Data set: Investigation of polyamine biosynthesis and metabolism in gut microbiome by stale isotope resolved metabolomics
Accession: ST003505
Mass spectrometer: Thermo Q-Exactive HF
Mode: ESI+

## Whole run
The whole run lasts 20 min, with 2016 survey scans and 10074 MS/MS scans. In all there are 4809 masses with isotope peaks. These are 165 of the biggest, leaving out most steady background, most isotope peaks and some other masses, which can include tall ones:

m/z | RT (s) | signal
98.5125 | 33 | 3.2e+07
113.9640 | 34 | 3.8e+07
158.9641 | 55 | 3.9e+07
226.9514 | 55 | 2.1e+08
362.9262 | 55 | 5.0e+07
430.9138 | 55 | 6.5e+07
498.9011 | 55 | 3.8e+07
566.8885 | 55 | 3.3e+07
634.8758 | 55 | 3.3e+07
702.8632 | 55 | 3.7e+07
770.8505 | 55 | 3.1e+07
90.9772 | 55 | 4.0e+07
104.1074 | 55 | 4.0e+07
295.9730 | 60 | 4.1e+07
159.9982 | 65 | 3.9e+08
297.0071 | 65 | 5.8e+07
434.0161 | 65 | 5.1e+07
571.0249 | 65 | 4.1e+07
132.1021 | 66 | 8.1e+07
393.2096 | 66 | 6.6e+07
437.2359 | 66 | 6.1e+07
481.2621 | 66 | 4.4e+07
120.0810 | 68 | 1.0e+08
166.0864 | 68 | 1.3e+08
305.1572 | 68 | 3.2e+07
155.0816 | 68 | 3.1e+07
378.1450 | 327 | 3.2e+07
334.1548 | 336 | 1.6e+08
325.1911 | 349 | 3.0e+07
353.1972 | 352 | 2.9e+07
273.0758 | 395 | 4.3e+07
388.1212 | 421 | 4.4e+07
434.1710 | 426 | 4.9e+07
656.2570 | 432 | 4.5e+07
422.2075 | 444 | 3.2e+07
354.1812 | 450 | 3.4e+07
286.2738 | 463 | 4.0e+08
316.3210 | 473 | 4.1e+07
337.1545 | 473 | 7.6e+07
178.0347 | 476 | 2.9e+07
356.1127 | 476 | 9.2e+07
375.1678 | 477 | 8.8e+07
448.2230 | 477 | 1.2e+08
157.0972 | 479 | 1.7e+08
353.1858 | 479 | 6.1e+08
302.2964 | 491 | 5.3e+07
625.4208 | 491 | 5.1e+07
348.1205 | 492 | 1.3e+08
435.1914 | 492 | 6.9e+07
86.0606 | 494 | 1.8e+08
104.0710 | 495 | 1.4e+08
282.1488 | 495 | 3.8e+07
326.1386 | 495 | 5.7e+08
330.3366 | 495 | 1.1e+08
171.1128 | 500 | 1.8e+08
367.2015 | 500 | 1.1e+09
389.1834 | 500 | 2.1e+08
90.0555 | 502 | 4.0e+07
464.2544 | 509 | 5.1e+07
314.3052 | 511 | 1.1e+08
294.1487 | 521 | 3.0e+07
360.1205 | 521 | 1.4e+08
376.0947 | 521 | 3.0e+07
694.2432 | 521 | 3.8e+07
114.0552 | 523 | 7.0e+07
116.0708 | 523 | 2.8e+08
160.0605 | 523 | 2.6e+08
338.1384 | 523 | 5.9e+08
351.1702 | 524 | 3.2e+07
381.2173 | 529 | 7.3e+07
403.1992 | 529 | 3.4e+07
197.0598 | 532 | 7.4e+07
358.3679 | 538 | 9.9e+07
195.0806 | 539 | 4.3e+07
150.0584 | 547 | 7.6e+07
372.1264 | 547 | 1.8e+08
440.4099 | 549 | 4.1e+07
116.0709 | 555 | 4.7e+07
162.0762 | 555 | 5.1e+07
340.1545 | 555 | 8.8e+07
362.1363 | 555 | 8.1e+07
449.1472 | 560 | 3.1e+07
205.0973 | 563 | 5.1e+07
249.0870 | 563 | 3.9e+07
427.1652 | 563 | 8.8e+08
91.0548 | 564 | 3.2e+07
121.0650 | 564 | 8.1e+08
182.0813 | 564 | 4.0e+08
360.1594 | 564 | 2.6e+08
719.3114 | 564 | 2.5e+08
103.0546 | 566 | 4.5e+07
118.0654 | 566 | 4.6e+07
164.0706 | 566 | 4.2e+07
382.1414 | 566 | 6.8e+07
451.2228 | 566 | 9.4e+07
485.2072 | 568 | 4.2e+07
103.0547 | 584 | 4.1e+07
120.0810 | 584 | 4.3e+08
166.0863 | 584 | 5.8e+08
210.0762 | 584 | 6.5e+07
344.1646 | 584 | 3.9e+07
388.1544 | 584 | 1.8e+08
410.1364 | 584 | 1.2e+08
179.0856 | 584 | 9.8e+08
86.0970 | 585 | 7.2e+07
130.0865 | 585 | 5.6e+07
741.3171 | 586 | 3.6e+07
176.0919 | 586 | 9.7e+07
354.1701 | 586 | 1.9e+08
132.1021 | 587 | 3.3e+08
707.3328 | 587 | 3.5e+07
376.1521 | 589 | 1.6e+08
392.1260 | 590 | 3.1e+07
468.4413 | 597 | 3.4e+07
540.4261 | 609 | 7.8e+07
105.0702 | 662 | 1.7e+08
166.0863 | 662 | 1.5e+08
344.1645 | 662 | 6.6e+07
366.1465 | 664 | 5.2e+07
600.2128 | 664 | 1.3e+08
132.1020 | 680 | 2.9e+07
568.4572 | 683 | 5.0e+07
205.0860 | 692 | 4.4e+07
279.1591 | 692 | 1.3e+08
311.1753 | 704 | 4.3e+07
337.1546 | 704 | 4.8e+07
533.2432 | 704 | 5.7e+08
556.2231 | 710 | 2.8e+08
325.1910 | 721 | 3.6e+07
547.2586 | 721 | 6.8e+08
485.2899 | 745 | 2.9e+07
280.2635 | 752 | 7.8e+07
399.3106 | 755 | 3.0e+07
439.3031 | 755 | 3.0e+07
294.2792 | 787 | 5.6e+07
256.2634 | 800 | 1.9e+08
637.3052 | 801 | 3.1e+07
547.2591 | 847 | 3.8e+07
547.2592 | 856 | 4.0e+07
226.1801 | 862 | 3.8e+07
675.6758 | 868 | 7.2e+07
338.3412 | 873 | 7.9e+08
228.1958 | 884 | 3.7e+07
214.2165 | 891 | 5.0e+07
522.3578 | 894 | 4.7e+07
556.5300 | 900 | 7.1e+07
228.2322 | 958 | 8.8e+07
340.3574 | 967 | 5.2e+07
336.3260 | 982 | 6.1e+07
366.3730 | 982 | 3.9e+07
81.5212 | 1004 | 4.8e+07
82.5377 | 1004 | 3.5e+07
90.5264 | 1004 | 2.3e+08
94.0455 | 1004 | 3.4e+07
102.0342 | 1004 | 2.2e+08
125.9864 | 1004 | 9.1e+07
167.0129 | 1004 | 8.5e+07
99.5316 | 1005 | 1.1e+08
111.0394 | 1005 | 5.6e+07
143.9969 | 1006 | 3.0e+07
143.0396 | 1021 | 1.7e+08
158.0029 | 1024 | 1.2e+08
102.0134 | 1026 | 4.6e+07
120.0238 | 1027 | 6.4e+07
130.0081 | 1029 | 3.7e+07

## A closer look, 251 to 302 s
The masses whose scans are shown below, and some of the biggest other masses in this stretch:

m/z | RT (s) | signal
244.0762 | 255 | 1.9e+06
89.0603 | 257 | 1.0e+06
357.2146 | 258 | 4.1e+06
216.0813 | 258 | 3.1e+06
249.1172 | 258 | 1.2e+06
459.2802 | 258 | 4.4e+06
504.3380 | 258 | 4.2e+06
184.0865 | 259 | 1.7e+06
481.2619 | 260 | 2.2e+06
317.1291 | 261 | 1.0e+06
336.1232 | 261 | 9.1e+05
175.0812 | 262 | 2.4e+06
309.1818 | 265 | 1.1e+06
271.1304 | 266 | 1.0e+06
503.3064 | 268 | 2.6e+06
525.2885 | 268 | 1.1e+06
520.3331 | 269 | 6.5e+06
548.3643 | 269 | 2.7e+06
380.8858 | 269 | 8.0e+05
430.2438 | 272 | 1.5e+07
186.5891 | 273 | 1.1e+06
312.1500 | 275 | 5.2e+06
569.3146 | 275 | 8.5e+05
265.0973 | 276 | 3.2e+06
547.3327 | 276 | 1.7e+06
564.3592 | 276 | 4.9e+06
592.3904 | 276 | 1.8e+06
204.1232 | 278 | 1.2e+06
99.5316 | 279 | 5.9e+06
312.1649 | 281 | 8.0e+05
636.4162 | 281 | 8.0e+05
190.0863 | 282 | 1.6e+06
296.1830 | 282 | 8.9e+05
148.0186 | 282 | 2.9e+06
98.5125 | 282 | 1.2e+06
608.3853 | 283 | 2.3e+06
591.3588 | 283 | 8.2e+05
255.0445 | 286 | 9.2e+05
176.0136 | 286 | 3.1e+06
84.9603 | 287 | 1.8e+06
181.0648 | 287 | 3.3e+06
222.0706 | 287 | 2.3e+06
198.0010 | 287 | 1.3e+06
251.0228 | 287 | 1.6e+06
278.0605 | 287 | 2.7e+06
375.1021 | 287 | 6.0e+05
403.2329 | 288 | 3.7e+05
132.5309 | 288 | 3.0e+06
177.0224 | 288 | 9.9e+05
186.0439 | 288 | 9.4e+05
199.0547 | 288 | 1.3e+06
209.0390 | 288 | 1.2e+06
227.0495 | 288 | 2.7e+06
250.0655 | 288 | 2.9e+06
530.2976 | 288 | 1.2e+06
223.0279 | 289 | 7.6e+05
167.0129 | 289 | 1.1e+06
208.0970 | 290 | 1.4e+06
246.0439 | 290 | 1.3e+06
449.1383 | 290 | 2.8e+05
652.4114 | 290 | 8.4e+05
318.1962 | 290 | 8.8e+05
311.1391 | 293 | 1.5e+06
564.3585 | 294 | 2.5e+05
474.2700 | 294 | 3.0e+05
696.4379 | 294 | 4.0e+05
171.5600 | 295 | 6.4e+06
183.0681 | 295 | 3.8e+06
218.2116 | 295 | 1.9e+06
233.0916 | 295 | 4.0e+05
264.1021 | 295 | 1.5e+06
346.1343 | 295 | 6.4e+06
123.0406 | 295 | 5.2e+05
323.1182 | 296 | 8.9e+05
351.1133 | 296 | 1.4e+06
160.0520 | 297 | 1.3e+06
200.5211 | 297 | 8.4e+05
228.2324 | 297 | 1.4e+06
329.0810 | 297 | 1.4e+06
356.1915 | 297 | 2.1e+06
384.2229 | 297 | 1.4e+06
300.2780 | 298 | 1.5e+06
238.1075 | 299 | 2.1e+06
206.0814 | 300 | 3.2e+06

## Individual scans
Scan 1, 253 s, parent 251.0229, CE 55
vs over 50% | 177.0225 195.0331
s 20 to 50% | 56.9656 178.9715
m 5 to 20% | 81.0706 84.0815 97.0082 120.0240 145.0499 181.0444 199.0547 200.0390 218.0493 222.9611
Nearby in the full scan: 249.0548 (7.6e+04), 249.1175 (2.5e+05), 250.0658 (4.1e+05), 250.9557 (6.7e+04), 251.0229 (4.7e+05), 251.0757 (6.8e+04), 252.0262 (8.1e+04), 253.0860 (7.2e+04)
Losses from the precursor: C2H2O3 to 177.0225. Small ions: 81.0706 C6H9+.

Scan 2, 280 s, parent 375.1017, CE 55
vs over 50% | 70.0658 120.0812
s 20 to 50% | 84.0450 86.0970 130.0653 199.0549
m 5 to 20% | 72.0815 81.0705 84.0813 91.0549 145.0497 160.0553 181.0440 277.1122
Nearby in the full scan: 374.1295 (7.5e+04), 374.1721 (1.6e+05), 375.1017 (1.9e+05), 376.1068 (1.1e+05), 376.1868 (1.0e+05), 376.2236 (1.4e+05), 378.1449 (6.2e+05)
Small ions: 130.0653 C9H8N+, 120.0812 C8H10N+, 91.0549 C7H7+, 86.0970 C5H12N+, 84.0813 C5H10N+, 84.0450 C4H6NO+, 81.0705 C6H9+, 72.0815 C4H10N+, 70.0658 C4H8N+.

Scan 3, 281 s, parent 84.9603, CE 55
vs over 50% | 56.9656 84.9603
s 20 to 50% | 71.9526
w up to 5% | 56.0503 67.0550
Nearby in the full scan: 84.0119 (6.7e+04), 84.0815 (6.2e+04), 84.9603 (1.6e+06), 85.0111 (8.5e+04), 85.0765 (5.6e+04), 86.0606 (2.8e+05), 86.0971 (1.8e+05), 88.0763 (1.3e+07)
Likely inorganic or metal-containing ion. Estimated probability 0.80.

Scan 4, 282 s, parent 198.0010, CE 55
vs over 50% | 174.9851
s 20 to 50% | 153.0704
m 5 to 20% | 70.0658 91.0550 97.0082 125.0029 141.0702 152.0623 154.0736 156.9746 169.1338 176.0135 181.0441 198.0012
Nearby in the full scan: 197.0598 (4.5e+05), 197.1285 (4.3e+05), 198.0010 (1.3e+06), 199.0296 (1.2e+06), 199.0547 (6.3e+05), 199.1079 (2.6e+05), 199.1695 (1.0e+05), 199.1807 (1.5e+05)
Likely calcium adduct ion: CaC5H8N3OS+. Estimated probability 0.57.

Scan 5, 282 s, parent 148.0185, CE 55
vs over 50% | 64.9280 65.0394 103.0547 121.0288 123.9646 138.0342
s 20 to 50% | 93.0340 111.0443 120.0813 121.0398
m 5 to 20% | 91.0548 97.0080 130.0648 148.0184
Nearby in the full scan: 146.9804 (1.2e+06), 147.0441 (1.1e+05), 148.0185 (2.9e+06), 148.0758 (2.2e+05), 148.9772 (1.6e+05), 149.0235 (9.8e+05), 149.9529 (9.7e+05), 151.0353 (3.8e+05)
Small ions: 65.0394 C5H5+.

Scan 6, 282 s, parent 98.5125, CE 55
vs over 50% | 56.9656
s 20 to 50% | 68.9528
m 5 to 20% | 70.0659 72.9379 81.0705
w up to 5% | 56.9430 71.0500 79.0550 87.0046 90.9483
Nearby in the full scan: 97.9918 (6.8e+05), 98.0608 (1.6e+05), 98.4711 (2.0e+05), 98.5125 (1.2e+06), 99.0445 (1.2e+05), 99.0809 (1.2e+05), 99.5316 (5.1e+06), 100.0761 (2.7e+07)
Unknown. The spectrum may be mixed.

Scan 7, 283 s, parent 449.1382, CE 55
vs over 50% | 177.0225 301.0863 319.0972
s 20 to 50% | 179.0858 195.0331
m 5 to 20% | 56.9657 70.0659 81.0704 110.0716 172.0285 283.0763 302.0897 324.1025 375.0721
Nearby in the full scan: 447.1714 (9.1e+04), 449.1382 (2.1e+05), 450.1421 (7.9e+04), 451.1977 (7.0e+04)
Small ions: 110.0716 C5H8N3+, 81.0704 C6H9+, 70.0659 C4H8N+.

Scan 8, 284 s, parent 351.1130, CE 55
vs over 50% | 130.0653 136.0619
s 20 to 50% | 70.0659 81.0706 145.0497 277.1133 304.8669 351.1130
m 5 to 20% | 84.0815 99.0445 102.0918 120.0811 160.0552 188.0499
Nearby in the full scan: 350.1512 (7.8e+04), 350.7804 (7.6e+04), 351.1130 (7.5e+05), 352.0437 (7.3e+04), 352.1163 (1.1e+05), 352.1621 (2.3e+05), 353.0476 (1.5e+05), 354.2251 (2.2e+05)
Losses from the precursor: C2H2O3 to 277.1133. Small ions: 130.0653 C9H8N+, 120.0811 C8H10N+, 102.0918 C5H12NO+, 99.0445 C5H7O2+, 84.0815 C5H10N+, 81.0706 C6H9+, 70.0659 C4H8N+.

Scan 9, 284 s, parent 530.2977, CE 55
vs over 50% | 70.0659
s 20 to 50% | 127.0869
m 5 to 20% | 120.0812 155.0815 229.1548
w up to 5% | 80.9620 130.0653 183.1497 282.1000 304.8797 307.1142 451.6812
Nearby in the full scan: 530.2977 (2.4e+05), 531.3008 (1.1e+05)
Likely formula C27H39N5O6 ([M+H]+, ion C27H40N5O6+). Estimated probability 0.96. Likely class: Polypeptides.
Chance of each structure for C27H39N5O6 [M+H]+: CC(C)CC(NC(=O)C1CCCN1C(=O)C(Cc1ccccc1)NC(=O)C1CCCN1C(=O)CN)C(=O)O (0.26); CCC(C)C(NC(=O)C1CCCN1C(=O)C(Cc1ccccc1)NC(=O)C1CCCN1C(=O)CN)C(=O)O (0.21); not listed (0.53)
Assigned peaks: 70.0659 = C4H8N+; 120.0812 = C8H10N+; 127.0869 = C6H11N2O+; 155.0815 = C7H11N2O2+

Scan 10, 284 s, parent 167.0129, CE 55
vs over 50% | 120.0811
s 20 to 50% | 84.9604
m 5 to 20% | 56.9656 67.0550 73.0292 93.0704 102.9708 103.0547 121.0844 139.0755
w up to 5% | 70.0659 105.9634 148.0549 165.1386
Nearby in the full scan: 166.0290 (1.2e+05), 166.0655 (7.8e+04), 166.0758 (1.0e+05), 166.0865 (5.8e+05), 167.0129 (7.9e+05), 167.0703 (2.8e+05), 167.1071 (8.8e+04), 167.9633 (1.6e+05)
Small ions: 73.0292 C3H5O2+.

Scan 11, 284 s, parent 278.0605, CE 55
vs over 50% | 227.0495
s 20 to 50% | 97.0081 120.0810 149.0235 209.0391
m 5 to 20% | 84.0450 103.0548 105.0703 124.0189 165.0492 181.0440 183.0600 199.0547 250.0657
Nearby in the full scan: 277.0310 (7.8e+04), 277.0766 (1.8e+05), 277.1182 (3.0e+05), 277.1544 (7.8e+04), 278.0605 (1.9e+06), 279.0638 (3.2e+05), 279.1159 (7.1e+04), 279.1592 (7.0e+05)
Losses from the precursor: CO to 250.0657. Small ions: 149.0235 C8H5O3+, 120.0810 C8H10N+, 105.0703 C8H9+, 103.0548 C8H7+, 84.0450 C4H6NO+.

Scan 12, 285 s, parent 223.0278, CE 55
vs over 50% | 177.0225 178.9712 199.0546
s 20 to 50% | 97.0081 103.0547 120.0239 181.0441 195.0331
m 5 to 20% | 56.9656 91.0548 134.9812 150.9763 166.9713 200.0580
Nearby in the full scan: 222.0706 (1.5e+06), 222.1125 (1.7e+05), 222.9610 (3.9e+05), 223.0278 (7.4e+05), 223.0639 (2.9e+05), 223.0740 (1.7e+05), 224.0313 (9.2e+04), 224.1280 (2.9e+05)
Losses from the precursor: CH2O2 to 177.0225. Small ions: 103.0547 C8H7+, 91.0548 C7H7+. The spectrum may be mixed.

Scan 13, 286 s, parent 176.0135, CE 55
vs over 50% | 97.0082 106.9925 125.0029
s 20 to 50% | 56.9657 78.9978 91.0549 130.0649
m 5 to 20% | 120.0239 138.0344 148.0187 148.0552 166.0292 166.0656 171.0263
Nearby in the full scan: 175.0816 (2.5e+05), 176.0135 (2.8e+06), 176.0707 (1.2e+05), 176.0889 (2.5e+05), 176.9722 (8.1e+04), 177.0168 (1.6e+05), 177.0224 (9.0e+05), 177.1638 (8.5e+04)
Losses from the precursor: CO to 148.0187.

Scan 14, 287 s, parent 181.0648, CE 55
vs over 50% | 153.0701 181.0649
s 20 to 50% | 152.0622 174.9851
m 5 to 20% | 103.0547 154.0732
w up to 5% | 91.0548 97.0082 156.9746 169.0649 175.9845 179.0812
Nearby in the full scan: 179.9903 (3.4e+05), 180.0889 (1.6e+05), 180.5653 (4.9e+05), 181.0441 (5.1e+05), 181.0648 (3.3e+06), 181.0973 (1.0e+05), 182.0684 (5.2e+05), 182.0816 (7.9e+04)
Likely formula C13H8O ([M+H]+, ion C13H9O+). Estimated probability 0.82.
Chance of each structure for C13H8O [M+H]+: Fluorenone, O=C1c2ccccc2-c2ccccc21 (0.43); Phenalen-1-one, O=C1C=Cc2cccc3cccc1c23 (0.06); not listed (0.51)
Assigned peaks: 152.0622 = C12H8+•; 153.0701 = C12H9+; 181.0649 = C13H9O+ precursor

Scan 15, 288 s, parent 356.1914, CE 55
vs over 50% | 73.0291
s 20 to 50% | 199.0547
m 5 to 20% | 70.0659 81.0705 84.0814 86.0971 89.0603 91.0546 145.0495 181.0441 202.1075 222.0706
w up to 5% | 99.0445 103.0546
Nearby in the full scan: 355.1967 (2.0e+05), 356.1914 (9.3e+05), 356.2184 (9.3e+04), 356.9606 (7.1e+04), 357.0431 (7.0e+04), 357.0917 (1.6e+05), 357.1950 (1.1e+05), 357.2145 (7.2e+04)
Ion formula probably C14H30NO9+. Estimated probability 0.55.
Chance of each structure for C14H26O9 [M+NH4]+: O=C(O)CCOCCOCCOCCOCCOCCC(=O)O (0.24); O=C(O)CCC(=O)OCCOCCOCCOCCOCCO (0.11); not listed (0.65)
Assigned peaks: 73.0291 = C3H5O2+; 81.0705 = C6H9+; 89.0603 = C4H9O2+; 91.0546 = C7H7+; 99.0445 = C5H7O2+; 103.0546 = C8H7+; 145.0495 = C6H9O4+

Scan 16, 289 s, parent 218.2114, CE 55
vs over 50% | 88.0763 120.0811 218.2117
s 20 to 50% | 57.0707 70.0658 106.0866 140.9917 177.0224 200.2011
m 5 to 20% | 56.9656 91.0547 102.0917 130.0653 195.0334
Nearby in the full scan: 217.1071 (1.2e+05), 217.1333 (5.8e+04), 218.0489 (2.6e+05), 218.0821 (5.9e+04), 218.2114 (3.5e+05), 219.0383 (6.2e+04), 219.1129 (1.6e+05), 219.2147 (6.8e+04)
Ion formula C12H28NO2+; adduct and structure open.

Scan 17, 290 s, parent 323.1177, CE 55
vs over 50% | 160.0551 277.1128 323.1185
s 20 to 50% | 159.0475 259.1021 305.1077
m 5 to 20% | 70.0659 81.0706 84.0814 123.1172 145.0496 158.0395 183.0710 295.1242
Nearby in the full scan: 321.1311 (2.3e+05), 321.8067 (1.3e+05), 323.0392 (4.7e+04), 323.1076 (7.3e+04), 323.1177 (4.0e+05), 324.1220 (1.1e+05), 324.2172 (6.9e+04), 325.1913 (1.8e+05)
Losses from the precursor: H2O to 305.1077, CO to 295.1242, CH2O2 to 277.1128, CH2O2 + H2O to 259.1021. Small ions: 123.1172 C9H15+, 84.0814 C5H10N+, 81.0706 C6H9+, 70.0659 C4H8N+. Tentative formulas, best first: C14H19N4O3S+, score 0.22.

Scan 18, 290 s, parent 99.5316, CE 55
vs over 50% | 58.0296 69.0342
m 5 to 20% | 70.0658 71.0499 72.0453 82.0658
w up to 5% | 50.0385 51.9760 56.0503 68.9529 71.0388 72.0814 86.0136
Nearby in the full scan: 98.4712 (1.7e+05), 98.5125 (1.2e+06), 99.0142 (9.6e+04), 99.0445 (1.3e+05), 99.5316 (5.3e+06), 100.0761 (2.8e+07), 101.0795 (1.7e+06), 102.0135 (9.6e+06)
Not annotated. The spectrum may be mixed.

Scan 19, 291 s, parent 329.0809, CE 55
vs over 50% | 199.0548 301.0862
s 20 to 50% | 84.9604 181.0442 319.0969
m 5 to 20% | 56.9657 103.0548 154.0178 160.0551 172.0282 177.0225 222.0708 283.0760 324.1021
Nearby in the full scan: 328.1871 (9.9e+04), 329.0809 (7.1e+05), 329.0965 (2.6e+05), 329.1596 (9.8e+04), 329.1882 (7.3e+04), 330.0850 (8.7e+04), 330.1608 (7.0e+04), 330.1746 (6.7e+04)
Losses from the precursor: CO to 301.0862, CH2O2 to 283.0760. Small ions: 103.0548 C8H7+.

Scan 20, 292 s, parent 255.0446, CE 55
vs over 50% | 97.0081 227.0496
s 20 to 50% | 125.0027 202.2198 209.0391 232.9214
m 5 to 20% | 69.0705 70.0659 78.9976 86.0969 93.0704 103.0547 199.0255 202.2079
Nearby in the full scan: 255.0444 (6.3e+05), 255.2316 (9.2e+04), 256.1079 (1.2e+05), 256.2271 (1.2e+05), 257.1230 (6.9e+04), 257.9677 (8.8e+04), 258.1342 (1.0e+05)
Losses from the precursor: CO to 227.0496, CH2O2 to 209.0391. Small ions: 103.0547 C8H7+, 93.0704 C7H9+, 70.0659 C4H8N+, 69.0705 C5H9+.

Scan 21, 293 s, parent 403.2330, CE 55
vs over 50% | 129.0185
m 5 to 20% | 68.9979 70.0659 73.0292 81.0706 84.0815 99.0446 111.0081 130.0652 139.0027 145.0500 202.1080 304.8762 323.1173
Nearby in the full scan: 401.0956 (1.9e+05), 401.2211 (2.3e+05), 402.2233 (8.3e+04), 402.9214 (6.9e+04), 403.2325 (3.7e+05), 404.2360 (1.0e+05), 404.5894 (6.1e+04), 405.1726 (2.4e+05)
Small ions: 145.0500 C6H9O4+, 111.0081 C5H3O3+, 99.0446 C5H7O2+, 84.0815 C5H10N+, 81.0706 C6H9+, 73.0292 C3H5O2+, 70.0659 C4H8N+.

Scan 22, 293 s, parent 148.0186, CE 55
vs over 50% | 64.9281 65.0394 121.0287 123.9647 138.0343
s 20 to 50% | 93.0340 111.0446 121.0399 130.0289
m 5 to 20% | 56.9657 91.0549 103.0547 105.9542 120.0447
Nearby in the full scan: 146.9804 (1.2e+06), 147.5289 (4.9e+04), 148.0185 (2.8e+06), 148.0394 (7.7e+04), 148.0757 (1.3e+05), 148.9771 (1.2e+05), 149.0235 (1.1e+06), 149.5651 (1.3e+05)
Small ions: 65.0394 C5H5+.

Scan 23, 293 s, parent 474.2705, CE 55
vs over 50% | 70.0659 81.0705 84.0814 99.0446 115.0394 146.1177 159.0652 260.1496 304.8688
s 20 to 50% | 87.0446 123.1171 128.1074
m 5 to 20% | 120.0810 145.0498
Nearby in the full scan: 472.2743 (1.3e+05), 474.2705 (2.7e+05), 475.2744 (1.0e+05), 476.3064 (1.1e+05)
Small ions: 128.1074 C7H14NO+, 123.1171 C9H15+, 120.0810 C8H10N+, 115.0394 C5H7O3+, 99.0446 C5H7O2+, 87.0446 C4H7O2+, 84.0814 C5H10N+, 81.0705 C6H9+, 70.0659 C4H8N+.

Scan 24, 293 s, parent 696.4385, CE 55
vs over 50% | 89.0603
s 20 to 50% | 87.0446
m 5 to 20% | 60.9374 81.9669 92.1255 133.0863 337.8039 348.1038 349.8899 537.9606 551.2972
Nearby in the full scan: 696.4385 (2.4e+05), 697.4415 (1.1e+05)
Likely HO-PEG15-OH, OCCOCCOCCOCCOCCOCCOCCOCCOCCOCCOCCOCCOCCOCCOCCO (C30H62O16, [M+NH4]+). A better scan would help confirm this. Estimated probability 0.72.
Chance of each structure for C30H62O16 [M+NH4]+: HO-PEG15-OH, OCCOCCOCCOCCOCCOCCOCCOCCOCCOCCOCCOCCOCCOCCOCCO (0.72); not listed (0.28)
Assigned peaks: 87.0446 = C4H7O2+; 89.0603 = C4H9O2+ from *CCOCCO; 133.0863 = C6H13O3+ from *CCOCCOCCO

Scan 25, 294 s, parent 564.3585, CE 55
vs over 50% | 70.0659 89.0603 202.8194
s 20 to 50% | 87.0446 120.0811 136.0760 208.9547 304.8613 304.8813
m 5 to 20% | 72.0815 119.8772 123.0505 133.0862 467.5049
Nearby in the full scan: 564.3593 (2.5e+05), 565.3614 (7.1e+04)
Ion formula probably C24H54NO13+. Much of the strong signal is not assigned to this ion.

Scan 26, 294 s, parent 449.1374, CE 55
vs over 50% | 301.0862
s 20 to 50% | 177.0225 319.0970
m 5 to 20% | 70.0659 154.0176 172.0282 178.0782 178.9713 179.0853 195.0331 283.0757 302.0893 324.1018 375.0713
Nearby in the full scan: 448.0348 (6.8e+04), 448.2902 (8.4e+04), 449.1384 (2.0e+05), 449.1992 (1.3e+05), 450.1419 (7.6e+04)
Small ions: 70.0659 C4H8N+. Tentative formulas, best first: C21H25N2O7S+, score 0.46.

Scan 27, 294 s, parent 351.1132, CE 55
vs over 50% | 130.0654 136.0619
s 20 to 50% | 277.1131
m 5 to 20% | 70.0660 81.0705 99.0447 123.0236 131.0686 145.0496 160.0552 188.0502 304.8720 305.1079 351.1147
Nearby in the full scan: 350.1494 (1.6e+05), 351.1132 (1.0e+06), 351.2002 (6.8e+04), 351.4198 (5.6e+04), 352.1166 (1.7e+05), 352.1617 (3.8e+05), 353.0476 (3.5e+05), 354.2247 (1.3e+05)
Losses from the precursor: CH2O2 to 305.1079, C2H2O3 to 277.1131. Small ions: 136.0619 C5H6N5+, 130.0654 C9H8N+, 99.0447 C5H7O2+, 81.0705 C6H9+, 70.0660 C4H8N+.

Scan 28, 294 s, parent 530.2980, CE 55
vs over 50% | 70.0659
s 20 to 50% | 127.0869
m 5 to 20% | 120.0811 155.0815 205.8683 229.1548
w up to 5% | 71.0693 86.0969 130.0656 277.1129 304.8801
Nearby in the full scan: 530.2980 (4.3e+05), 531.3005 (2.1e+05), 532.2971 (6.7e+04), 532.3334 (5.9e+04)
Likely formula C27H39N5O6 ([M+H]+, ion C27H40N5O6+). Estimated probability 0.96. Likely class: Polypeptides.
Chance of each structure for C27H39N5O6 [M+H]+: CC(C)CC(NC(=O)C1CCCN1C(=O)C(Cc1ccccc1)NC(=O)C1CCCN1C(=O)CN)C(=O)O (0.26); CCC(C)C(NC(=O)C1CCCN1C(=O)C(Cc1ccccc1)NC(=O)C1CCCN1C(=O)CN)C(=O)O (0.21); not listed (0.53)
Assigned peaks: 70.0659 = C4H8N+; 120.0811 = C8H10N+; 127.0869 = C6H11N2O+; 155.0815 = C7H11N2O2+

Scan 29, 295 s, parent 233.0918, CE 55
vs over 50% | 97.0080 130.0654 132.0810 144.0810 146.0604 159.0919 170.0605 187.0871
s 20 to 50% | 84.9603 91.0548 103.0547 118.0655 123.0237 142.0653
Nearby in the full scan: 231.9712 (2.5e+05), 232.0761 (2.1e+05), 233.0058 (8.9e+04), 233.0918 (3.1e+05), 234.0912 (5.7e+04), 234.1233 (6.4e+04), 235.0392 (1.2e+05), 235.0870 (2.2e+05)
Ion formula probably C12H13N2O3+. Estimated probability 0.59.
Chance of each structure for C12H12N2O3 [M+H]+: O=CNC(Cc1c[nH]c2ccccc12)C(=O)O (0.14); not listed (0.86)
Assigned peaks: 91.0548 = C7H7+; 103.0547 = C8H7+; 118.0655 = C8H8N+; 130.0654 = C9H8N+; 132.0810 = C9H10N+; 142.0653 = C10H8N+; 144.0810 = C10H10N+; 146.0604 = C9H8NO+; 159.0919 = C10H11N2+; 170.0605 = C11H8NO+; 187.0871 = C11H11N2O+

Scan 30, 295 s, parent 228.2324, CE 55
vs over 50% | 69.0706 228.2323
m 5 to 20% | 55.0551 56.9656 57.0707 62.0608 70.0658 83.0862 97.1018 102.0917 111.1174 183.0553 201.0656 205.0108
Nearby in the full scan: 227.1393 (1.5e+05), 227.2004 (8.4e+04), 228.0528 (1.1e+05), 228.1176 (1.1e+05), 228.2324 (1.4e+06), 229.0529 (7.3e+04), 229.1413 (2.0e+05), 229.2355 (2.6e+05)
Likely formula C14H29NO ([M+H]+, ion C14H30NO+). Estimated probability 0.84.
Assigned peaks: 55.0551 = C4H7+; 57.0707 = C4H9+; 62.0608 = C2H8NO+; 69.0706 = C5H9+; 70.0658 = C4H8N+; 83.0862 = C6H11+; 97.1018 = C7H13+; 102.0917 = C5H12NO+; 111.1174 = C8H15+; 228.2323 = C14H30NO+ precursor

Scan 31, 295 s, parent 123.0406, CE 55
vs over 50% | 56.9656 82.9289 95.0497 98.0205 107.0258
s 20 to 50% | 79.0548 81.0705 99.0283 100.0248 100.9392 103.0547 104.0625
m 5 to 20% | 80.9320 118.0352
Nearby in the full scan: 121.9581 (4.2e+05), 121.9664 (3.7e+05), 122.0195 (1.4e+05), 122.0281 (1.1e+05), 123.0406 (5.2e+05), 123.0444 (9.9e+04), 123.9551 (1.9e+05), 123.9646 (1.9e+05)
No annotation.

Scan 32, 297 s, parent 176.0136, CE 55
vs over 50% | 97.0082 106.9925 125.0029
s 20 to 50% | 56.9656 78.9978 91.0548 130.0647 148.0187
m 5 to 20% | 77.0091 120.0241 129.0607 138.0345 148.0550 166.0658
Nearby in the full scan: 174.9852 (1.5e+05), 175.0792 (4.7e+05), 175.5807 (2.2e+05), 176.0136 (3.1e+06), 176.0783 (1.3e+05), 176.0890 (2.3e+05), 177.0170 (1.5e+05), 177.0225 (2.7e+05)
Losses from the precursor: CO to 148.0187.

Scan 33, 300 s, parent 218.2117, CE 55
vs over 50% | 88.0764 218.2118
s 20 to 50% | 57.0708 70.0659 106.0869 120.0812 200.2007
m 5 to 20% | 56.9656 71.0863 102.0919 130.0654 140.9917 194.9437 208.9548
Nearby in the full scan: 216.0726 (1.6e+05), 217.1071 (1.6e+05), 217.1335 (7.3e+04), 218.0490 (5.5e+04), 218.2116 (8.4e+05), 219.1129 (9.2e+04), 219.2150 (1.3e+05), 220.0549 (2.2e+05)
Tentatively 2-[2-hydroxyethyl(octyl)amino]ethanol, CCCCCCCCN(CCO)CCO (C12H27NO2, [M+H]+). Estimated probability 0.55. Likely class: Organonitrogen compounds.
Chance of each structure: 2-[2-hydroxyethyl(octyl)amino]ethanol, CCCCCCCCN(CCO)CCO as [M+H]+ (0.55); Dodecanoic acid, CCCCCCCCCCCC(=O)O as [M+NH4]+ (0.07); not listed (0.38)
Assigned peaks: 57.0708 = C4H9+; 70.0659 = C4H8N+; 71.0863 = C5H11+; 88.0764 = C4H10NO+; 102.0919 = C5H12NO+; 106.0869 = C4H12NO2+; 218.2118 = C12H28NO2+ precursor

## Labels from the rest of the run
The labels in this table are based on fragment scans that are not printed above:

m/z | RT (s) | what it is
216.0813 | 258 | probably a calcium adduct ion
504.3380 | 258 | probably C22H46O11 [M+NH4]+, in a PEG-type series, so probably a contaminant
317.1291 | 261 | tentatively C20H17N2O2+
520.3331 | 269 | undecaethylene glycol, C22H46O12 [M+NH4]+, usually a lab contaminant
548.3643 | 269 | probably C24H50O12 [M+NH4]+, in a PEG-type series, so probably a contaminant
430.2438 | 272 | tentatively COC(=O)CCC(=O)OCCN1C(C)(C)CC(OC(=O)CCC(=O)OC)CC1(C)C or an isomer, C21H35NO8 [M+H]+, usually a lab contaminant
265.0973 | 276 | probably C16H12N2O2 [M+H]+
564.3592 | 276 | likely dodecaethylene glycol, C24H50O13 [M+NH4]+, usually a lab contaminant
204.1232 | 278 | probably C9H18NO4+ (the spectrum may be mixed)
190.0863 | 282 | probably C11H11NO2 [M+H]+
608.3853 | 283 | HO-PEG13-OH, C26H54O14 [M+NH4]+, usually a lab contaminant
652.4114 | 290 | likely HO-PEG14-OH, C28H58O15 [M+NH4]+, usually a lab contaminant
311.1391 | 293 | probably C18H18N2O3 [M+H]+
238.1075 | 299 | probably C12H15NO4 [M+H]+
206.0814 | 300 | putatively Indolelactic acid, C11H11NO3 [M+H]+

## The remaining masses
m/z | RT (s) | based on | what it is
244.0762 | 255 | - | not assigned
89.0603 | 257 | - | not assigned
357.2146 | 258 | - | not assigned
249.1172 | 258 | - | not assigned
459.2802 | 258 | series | likely an ethoxylated polymer, in a series with steps of C2H4O
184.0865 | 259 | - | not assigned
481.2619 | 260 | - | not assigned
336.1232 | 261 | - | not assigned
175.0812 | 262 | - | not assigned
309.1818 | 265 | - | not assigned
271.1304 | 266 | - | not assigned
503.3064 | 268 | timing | probably [M+H]+ of the molecule that gives 520.3331 (undecaethylene glycol), usually a lab contaminant
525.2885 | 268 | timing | probably [M+Na]+ of the molecule that gives 520.3331 (undecaethylene glycol), usually a lab contaminant
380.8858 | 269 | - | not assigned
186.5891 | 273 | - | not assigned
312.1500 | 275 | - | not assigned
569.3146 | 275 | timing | probably [M+Na]+ of the molecule that gives 564.3592 (likely dodecaethylene glycol), usually a lab contaminant
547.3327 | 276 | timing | probably [M+H]+ of the molecule that gives 564.3592 (likely dodecaethylene glycol), usually a lab contaminant
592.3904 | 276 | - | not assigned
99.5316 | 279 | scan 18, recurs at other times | not assigned (perhaps background, or a peak's tail)
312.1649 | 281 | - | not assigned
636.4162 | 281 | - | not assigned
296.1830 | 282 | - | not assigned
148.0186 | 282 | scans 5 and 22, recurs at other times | not assigned (perhaps background, or a peak's tail)
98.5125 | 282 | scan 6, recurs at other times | not assigned (perhaps background, or a peak's tail)
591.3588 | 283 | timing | probably [M+H]+ of the molecule that gives 608.3853 (HO-PEG13-OH), usually a lab contaminant
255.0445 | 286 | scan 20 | not assigned
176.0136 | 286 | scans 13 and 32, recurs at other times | not assigned (perhaps background, or a peak's tail)
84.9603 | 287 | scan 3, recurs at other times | probably an inorganic or metal-containing ion (perhaps background, or a peak's tail)
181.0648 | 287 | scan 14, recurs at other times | probably C13H8O [M+H]+ (perhaps background, or a peak's tail)
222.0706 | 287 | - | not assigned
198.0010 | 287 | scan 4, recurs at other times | probably a calcium adduct ion (perhaps background, or a peak's tail)
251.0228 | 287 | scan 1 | not assigned
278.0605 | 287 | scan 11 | not assigned
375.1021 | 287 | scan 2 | not assigned
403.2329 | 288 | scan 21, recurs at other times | not assigned (perhaps background, or a peak's tail)
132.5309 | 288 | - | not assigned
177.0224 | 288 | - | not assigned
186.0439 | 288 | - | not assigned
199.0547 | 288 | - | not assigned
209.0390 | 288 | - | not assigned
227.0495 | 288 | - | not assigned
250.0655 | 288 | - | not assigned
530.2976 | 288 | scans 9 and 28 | probably C27H39N5O6 [M+H]+
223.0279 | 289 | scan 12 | not assigned
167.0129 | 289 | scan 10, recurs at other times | not assigned (perhaps background, or a peak's tail)
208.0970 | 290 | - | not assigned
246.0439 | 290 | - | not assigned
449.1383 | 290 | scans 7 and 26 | not assigned
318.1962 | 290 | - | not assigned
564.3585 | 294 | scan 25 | tentatively C24H54NO13+ (the spectrum may be mixed)
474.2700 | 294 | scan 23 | not assigned
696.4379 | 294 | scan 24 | likely HO-PEG15-OH, C30H62O16 [M+NH4]+, usually a lab contaminant
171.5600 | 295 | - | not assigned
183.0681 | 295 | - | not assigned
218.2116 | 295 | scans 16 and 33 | tentatively 2-[2-hydroxyethyl(octyl)amino]ethanol, C12H27NO2 [M+H]+, usually a lab contaminant
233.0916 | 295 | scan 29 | tentatively C12H13N2O3+
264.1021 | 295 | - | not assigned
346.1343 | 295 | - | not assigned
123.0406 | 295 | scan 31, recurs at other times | not assigned (perhaps background, or a peak's tail)
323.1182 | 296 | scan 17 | not assigned
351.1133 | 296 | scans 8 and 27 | not assigned
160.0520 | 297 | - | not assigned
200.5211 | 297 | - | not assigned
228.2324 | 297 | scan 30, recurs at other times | probably C14H29NO [M+H]+ (perhaps background, or a peak's tail)
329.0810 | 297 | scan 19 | not assigned
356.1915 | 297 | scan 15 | tentatively C14H30NO9+, in a PEG-type series, so probably a contaminant
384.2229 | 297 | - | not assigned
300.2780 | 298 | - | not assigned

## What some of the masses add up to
- At 269 s, 3 masses probably come from one molecule, undecaethylene glycol (C22H46O12), usually a lab contaminant: 520.3331 [M+NH4]+, 503.3064 [M+H]+ and 525.2885 [M+Na]+.
- At 276 s, 3 masses probably come from one molecule, likely dodecaethylene glycol (C24H50O13), usually a lab contaminant: 564.3592 [M+NH4]+, 547.3327 [M+H]+ and 569.3146 [M+Na]+.
- At 283 s, 2 masses probably come from one molecule, HO-PEG13-OH (C26H54O14), usually a lab contaminant: 608.3853 [M+NH4]+ and 591.3588 [M+H]+.